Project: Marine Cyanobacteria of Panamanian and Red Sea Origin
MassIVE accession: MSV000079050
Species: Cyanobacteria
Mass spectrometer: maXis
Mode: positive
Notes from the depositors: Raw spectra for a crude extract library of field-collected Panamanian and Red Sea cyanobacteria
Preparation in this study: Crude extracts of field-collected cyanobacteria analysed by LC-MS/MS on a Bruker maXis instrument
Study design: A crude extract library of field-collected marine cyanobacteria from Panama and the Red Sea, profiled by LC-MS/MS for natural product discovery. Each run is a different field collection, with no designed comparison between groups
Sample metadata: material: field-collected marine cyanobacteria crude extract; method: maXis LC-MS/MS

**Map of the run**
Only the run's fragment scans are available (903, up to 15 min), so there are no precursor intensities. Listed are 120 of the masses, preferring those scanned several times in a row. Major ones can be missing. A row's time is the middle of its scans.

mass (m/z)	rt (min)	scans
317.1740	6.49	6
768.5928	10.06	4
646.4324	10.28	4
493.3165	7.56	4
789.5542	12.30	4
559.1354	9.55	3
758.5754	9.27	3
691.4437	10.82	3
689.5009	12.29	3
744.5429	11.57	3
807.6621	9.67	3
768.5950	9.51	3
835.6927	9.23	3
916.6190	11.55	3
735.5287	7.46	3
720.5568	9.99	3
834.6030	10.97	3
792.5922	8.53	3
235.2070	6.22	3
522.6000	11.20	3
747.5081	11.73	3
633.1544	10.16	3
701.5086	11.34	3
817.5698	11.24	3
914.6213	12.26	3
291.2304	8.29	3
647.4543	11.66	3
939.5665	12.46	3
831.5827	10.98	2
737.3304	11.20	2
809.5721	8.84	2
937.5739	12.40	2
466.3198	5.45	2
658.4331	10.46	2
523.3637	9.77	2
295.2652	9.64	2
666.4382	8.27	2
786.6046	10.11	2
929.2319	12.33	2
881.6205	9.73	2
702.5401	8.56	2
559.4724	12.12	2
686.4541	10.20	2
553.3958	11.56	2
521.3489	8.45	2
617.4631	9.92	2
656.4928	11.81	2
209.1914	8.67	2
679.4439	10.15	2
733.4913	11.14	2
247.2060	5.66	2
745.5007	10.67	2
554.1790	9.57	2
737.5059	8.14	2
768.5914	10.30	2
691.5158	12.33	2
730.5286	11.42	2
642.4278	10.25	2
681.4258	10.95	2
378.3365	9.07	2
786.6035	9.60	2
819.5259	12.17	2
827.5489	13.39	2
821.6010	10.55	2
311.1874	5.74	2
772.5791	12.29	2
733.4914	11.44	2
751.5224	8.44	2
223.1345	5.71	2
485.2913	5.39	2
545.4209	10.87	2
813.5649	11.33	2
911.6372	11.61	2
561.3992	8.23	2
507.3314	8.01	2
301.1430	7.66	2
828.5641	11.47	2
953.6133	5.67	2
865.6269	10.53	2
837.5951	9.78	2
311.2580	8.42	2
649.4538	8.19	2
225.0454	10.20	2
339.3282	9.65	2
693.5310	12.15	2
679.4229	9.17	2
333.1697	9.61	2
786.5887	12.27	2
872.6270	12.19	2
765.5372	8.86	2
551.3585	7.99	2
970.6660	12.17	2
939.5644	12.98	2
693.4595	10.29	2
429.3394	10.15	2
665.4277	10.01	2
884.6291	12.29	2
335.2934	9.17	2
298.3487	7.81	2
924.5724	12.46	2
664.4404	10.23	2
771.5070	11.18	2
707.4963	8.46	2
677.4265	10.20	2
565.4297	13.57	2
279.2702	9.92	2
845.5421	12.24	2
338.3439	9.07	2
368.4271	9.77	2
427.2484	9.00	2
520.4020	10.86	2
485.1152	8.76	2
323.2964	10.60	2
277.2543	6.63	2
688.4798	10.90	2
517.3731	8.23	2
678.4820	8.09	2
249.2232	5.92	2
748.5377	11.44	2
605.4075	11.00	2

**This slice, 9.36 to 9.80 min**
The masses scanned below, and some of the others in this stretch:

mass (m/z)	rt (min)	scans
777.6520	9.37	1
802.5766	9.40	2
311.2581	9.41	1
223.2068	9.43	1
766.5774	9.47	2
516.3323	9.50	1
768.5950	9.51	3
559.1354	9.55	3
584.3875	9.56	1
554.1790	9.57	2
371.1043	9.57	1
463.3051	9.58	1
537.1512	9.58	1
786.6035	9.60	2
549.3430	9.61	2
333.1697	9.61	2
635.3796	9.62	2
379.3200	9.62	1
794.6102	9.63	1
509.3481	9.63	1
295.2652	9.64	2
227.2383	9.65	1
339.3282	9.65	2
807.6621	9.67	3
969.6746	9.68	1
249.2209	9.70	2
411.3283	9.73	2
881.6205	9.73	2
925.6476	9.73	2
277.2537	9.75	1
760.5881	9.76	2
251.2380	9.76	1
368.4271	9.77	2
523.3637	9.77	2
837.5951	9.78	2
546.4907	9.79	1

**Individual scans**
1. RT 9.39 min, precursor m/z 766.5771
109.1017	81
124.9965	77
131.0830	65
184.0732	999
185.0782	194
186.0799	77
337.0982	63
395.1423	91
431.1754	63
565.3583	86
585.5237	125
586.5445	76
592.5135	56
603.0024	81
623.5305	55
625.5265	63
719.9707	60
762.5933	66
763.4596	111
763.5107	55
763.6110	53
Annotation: Ion formula probably C44H81NO7P+. Class: Glycerophospholipids.
Peak assignments: 585.5237 C39H69O3+; 184.0732 C5H15NO4P+; 109.1017 C8H13+

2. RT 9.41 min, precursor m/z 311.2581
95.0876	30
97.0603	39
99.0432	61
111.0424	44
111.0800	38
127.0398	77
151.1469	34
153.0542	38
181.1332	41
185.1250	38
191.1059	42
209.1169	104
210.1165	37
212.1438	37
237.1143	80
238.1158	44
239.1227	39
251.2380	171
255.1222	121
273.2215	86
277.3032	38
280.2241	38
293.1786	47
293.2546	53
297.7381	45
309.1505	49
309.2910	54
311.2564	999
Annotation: Ion formula probably C19H35O3+.

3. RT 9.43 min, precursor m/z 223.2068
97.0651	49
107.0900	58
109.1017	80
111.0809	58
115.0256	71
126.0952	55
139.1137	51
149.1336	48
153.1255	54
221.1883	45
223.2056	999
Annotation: Ion formula C15H27O+; adduct and structure open.
Peak assignments: 223.2056 C15H27O+ (precursor); 149.1336 C11H17+ (loss of C4H10O); 139.1137 C9H15O+ (loss of C6H12); 111.0809 C7H11O+; 109.1017 C8H13+; 97.0651 C6H9O+
Possible structures for C15H26O [M+H]+ (probability): 0.20 Valeranone, CC(C)C1CCC2(C)CCCC(=O)C2(C)C1; 0.06 nerolidol, C=CC(C)(O)CCC=C(C)CCC=C(C)C; 0.04 CC(C)C1CCC2(C)C(=O)CCCC2(C)C1; 0.70 other

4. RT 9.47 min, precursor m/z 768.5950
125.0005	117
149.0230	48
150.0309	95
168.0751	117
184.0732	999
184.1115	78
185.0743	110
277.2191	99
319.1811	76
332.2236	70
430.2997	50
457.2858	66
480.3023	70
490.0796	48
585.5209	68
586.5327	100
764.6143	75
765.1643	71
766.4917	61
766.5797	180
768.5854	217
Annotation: Ion formula probably C44H83NO7P+. Class: Glycerophospholipids.
Peak assignments: 768.5854 C44H83NO7P+ (precursor); 332.2236 C20H30NO3+; 277.2191 C18H29O2+; 184.0732 C5H15NO4P+; 150.0309 C4H9NO3P+; 149.0230 C8H5O3+; 125.0005 C2H6O4P+

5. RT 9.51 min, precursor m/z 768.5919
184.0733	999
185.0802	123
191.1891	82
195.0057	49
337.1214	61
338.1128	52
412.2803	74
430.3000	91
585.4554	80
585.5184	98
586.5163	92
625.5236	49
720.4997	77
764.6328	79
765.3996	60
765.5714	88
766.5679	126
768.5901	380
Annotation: Ion formula probably C44H83NO7P+. Class: Glycerophospholipids.
Peak assignments: 768.5901 C44H83NO7P+ (precursor); 185.0802 C9H13O4+; 184.0733 C5H15NO4P+

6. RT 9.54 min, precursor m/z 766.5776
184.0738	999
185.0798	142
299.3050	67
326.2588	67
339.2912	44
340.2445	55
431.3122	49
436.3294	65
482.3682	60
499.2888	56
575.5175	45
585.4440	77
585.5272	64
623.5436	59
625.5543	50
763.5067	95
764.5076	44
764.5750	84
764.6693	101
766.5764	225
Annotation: Ion formula probably C44H81NO7P+.
Peak assignments: 766.5764 C44H81NO7P+ (precursor); 625.5543 C42H73O3+; 585.5272 C39H69O3+; 340.2445 C19H34NO4+; 339.2912 C21H39O3+

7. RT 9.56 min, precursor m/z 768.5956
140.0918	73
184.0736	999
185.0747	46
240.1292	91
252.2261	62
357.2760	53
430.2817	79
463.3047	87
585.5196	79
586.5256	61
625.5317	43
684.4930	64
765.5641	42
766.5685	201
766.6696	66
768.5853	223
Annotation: Tentatively the lipid PC O-36:4 (C44H82NO7P, [M+H]+).
Peak assignments: 768.5853 C44H83NO7P+ (precursor); 684.4930 C38H71NO7P+ (loss of C6H12); 625.5317 C38H74O4P+; 357.2760 C24H37O2+

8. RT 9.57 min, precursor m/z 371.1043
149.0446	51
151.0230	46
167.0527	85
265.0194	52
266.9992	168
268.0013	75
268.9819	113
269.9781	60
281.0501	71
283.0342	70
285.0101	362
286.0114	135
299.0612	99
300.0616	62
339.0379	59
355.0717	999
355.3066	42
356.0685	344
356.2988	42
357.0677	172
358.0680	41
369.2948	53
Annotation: Likely siloxane background ion.

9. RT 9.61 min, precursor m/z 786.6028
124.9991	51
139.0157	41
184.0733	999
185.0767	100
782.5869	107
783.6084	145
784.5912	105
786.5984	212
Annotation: Ion formula C44H85NO8P+; adduct and structure open. Class: Glycerophospholipids.
Peak assignments: 786.5984 C44H85NO8P+ (precursor); 184.0733 C5H15NO4P+; 139.0157 C3H8O4P+; 124.9991 C2H6O4P+

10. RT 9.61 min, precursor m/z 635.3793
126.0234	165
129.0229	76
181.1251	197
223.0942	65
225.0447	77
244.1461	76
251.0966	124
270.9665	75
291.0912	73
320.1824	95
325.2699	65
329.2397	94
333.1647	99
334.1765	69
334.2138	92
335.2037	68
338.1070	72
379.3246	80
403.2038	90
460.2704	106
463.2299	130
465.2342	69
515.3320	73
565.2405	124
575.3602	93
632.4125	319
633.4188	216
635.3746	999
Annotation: Ion formula probably C33H56NaO10+. A better scan would help confirm this.

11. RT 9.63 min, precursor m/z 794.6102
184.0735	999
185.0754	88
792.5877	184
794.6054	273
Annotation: Probably PC O-38:5, C46H84NO7P, as [M+H]+.
Peak assignments: 794.6054 C46H85NO7P+ (precursor); 184.0735 C5H15NO4P+

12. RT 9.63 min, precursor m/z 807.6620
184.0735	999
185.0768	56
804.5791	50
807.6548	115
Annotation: Ion formula C44H92N2O8P+; adduct and structure open. Class: Glycerophospholipids.
Peak assignments: 807.6548 C44H92N2O8P+ (precursor); 184.0735 C5H15NO4P+

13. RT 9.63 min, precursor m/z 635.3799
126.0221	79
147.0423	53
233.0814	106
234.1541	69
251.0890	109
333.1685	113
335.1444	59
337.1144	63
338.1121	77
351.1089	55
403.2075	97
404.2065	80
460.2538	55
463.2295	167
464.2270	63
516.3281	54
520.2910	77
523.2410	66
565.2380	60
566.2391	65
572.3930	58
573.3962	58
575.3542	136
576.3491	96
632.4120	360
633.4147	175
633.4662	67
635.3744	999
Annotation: Ion formula probably C33H56NaO10+. A better scan would help confirm this.

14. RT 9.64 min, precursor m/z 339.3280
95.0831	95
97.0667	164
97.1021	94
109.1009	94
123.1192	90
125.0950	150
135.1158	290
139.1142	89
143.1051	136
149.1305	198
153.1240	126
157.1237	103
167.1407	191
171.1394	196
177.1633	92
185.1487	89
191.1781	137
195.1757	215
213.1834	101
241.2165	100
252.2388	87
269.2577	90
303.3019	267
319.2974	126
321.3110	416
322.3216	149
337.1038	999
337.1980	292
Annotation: Ion formula probably C22H43O2+.

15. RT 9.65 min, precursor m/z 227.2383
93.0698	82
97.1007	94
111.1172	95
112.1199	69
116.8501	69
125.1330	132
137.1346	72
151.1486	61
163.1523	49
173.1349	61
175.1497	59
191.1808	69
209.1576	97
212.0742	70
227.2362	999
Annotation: Ion formula probably C15H31O+.

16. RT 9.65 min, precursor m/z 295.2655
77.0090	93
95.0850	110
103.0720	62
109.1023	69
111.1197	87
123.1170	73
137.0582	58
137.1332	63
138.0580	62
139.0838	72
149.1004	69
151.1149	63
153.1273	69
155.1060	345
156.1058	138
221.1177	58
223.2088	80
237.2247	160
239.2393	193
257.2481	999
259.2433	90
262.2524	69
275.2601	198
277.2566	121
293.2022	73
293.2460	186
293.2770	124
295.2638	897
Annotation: Ion formula probably C19H35O2+.
Peak assignments: 295.2638 C19H35O2+ (precursor); 259.2433 C19H31+ (loss of 2 H2O); 257.2481 C16H33O2+ (loss of C3H2); 239.2393 C16H31O+ (loss of C3H4O); 155.1060 C9H15O2+; 153.1273 C10H17O+; 137.1332 C10H17+; 123.1170 C9H15+; 109.1023 C8H13+; 95.0850 C7H11+

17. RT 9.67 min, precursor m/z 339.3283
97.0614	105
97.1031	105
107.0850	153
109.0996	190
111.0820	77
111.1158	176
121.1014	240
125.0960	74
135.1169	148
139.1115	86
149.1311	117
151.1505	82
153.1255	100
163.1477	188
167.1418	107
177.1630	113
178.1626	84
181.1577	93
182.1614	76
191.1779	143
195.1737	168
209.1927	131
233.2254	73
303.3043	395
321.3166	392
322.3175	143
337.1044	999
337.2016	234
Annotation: Likely formula C22H42O2 ([M+H]+, ion C22H43O2+).
Peak assignments: 321.3166 C22H41O+ (loss of H2O); 303.3043 C22H39+ (loss of 2 H2O); 195.1737 C13H23O+; 181.1577 C12H21O+; 177.1630 C13H21+; 167.1418 C11H19O+; 163.1477 C12H19+; 149.1311 C11H17+; 139.1115 C9H15O+; 135.1169 C10H15+; 125.0960 C8H13O+; 121.1014 C9H13+; 111.1158 C8H15+; 111.0820 C7H11O+; 109.0996 C8H13+; 107.0850 C8H11+; 97.1031 C7H13+

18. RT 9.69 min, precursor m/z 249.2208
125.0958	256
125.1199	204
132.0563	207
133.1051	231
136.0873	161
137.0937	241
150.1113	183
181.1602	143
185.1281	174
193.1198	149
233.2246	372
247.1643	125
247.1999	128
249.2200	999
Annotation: Ion formula probably C15H30NaO+. Another ion of the same compound would help confirm this.

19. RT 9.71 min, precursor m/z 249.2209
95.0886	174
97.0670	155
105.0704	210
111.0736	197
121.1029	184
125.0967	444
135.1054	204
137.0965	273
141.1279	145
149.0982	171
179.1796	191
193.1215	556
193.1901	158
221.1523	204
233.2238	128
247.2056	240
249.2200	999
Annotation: Ion formula probably C15H30NaO+. Another ion of the same compound would help confirm this.

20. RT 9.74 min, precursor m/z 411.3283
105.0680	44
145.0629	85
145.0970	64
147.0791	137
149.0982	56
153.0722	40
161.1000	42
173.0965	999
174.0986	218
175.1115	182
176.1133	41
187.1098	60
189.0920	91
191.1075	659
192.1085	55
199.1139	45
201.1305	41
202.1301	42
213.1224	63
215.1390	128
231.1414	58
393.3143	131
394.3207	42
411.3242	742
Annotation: Likely formula C28H42O2 ([M+H]+, ion C28H43O2+). Class: Steroids and steroid derivatives.
Peak assignments: 411.3242 C28H43O2+ (precursor); 393.3143 C28H41O+ (loss of H2O); 199.1139 C14H15O+; 191.1075 C12H15O2+; 189.0920 C12H13O2+; 187.1098 C13H15O+; 175.1115 C12H15O+; 173.0965 C12H13O+; 147.0791 C10H11O+; 105.0680 C8H9+
Possible structures (probability): 0.18 C=C(CCC(C)C1CCC2C3=C(CCC21C)C1(C)CCC(O)CC1=CC3=O)C(C)C as [M+H]+ (in silico); 0.13 Ergosterol peroxide, CC(C)C(C)C=CC(C)C1CCC2C1(C)CCC1C23C=CC2(CC(O)CCC12C)OO3 as [M+H-H2O]+; 0.69 other

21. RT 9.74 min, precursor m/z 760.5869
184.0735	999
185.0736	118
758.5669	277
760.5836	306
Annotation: Likely formula C42H82NO8P ([M+H]+, ion C42H83NO8P+). Class: Glycerophospholipids.
Peak assignments: 760.5836 C42H83NO8P+ (precursor); 184.0735 C5H15NO4P+

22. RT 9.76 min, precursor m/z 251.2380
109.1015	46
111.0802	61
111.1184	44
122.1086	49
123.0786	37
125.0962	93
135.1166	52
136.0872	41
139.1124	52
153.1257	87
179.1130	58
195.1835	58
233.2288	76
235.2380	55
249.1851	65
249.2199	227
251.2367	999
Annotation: Ion formula probably C17H31O+.
Peak assignments: 251.2367 C17H31O+ (precursor); 233.2288 C17H29+ (loss of H2O); 153.1257 C10H17O+ (loss of C7H14); 139.1124 C9H15O+; 135.1166 C10H15+; 125.0962 C8H13O+; 111.1184 C8H15+; 111.0802 C7H11O+; 109.1015 C8H13+
Possible structures for C17H30O [M+H]+ (probability): 0.17 heptadec-4-en-1-yn-3-ol, C#CC(O)C=CCCCCCCCCCCCC; 0.08 heptadeca-1,3-dien-1-one, CCCCCCCCCCCCCC=CC=C=O; 0.75 other

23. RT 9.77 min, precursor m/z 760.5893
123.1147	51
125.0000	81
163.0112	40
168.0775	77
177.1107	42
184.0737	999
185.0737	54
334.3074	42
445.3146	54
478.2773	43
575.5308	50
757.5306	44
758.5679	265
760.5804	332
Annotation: Likely formula C42H82NO8P ([M+H]+, ion C42H83NO8P+). Class: Glycerophospholipids.
Peak assignments: 760.5804 C42H83NO8P+ (precursor); 334.3074 C22H40NO+; 168.0775 C5H15NO3P+; 125.0000 C2H6O4P+

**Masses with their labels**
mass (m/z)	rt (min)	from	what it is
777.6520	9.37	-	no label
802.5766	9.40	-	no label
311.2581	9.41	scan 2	tentatively C19H35O3+
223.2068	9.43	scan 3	C15H27O+
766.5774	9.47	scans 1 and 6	tentatively C44H81NO7P+
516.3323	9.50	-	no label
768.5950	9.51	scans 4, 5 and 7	tentatively PC O-36:4, C44H82NO7P [M+H]+
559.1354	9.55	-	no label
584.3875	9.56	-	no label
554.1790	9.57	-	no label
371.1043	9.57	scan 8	probably a siloxane background ion
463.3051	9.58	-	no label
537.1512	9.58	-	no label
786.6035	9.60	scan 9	C44H85NO8P+
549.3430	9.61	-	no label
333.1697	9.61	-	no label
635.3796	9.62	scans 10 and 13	tentatively C33H56NaO10+
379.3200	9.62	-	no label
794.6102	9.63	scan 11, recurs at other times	likely PC O-38:5, C46H84NO7P [M+H]+ (perhaps background, or a peak's tail)
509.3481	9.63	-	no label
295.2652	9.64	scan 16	tentatively C19H35O2+
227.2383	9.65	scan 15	tentatively C15H31O+
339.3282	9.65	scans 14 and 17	probably C22H42O2 [M+H]+
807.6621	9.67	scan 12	C44H92N2O8P+
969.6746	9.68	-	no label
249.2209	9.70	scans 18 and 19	tentatively C15H30NaO+
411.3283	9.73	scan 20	probably C28H42O2 [M+H]+
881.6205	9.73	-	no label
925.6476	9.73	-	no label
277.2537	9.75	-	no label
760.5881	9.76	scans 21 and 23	probably C42H82NO8P [M+H]+
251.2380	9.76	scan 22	tentatively C17H31O+
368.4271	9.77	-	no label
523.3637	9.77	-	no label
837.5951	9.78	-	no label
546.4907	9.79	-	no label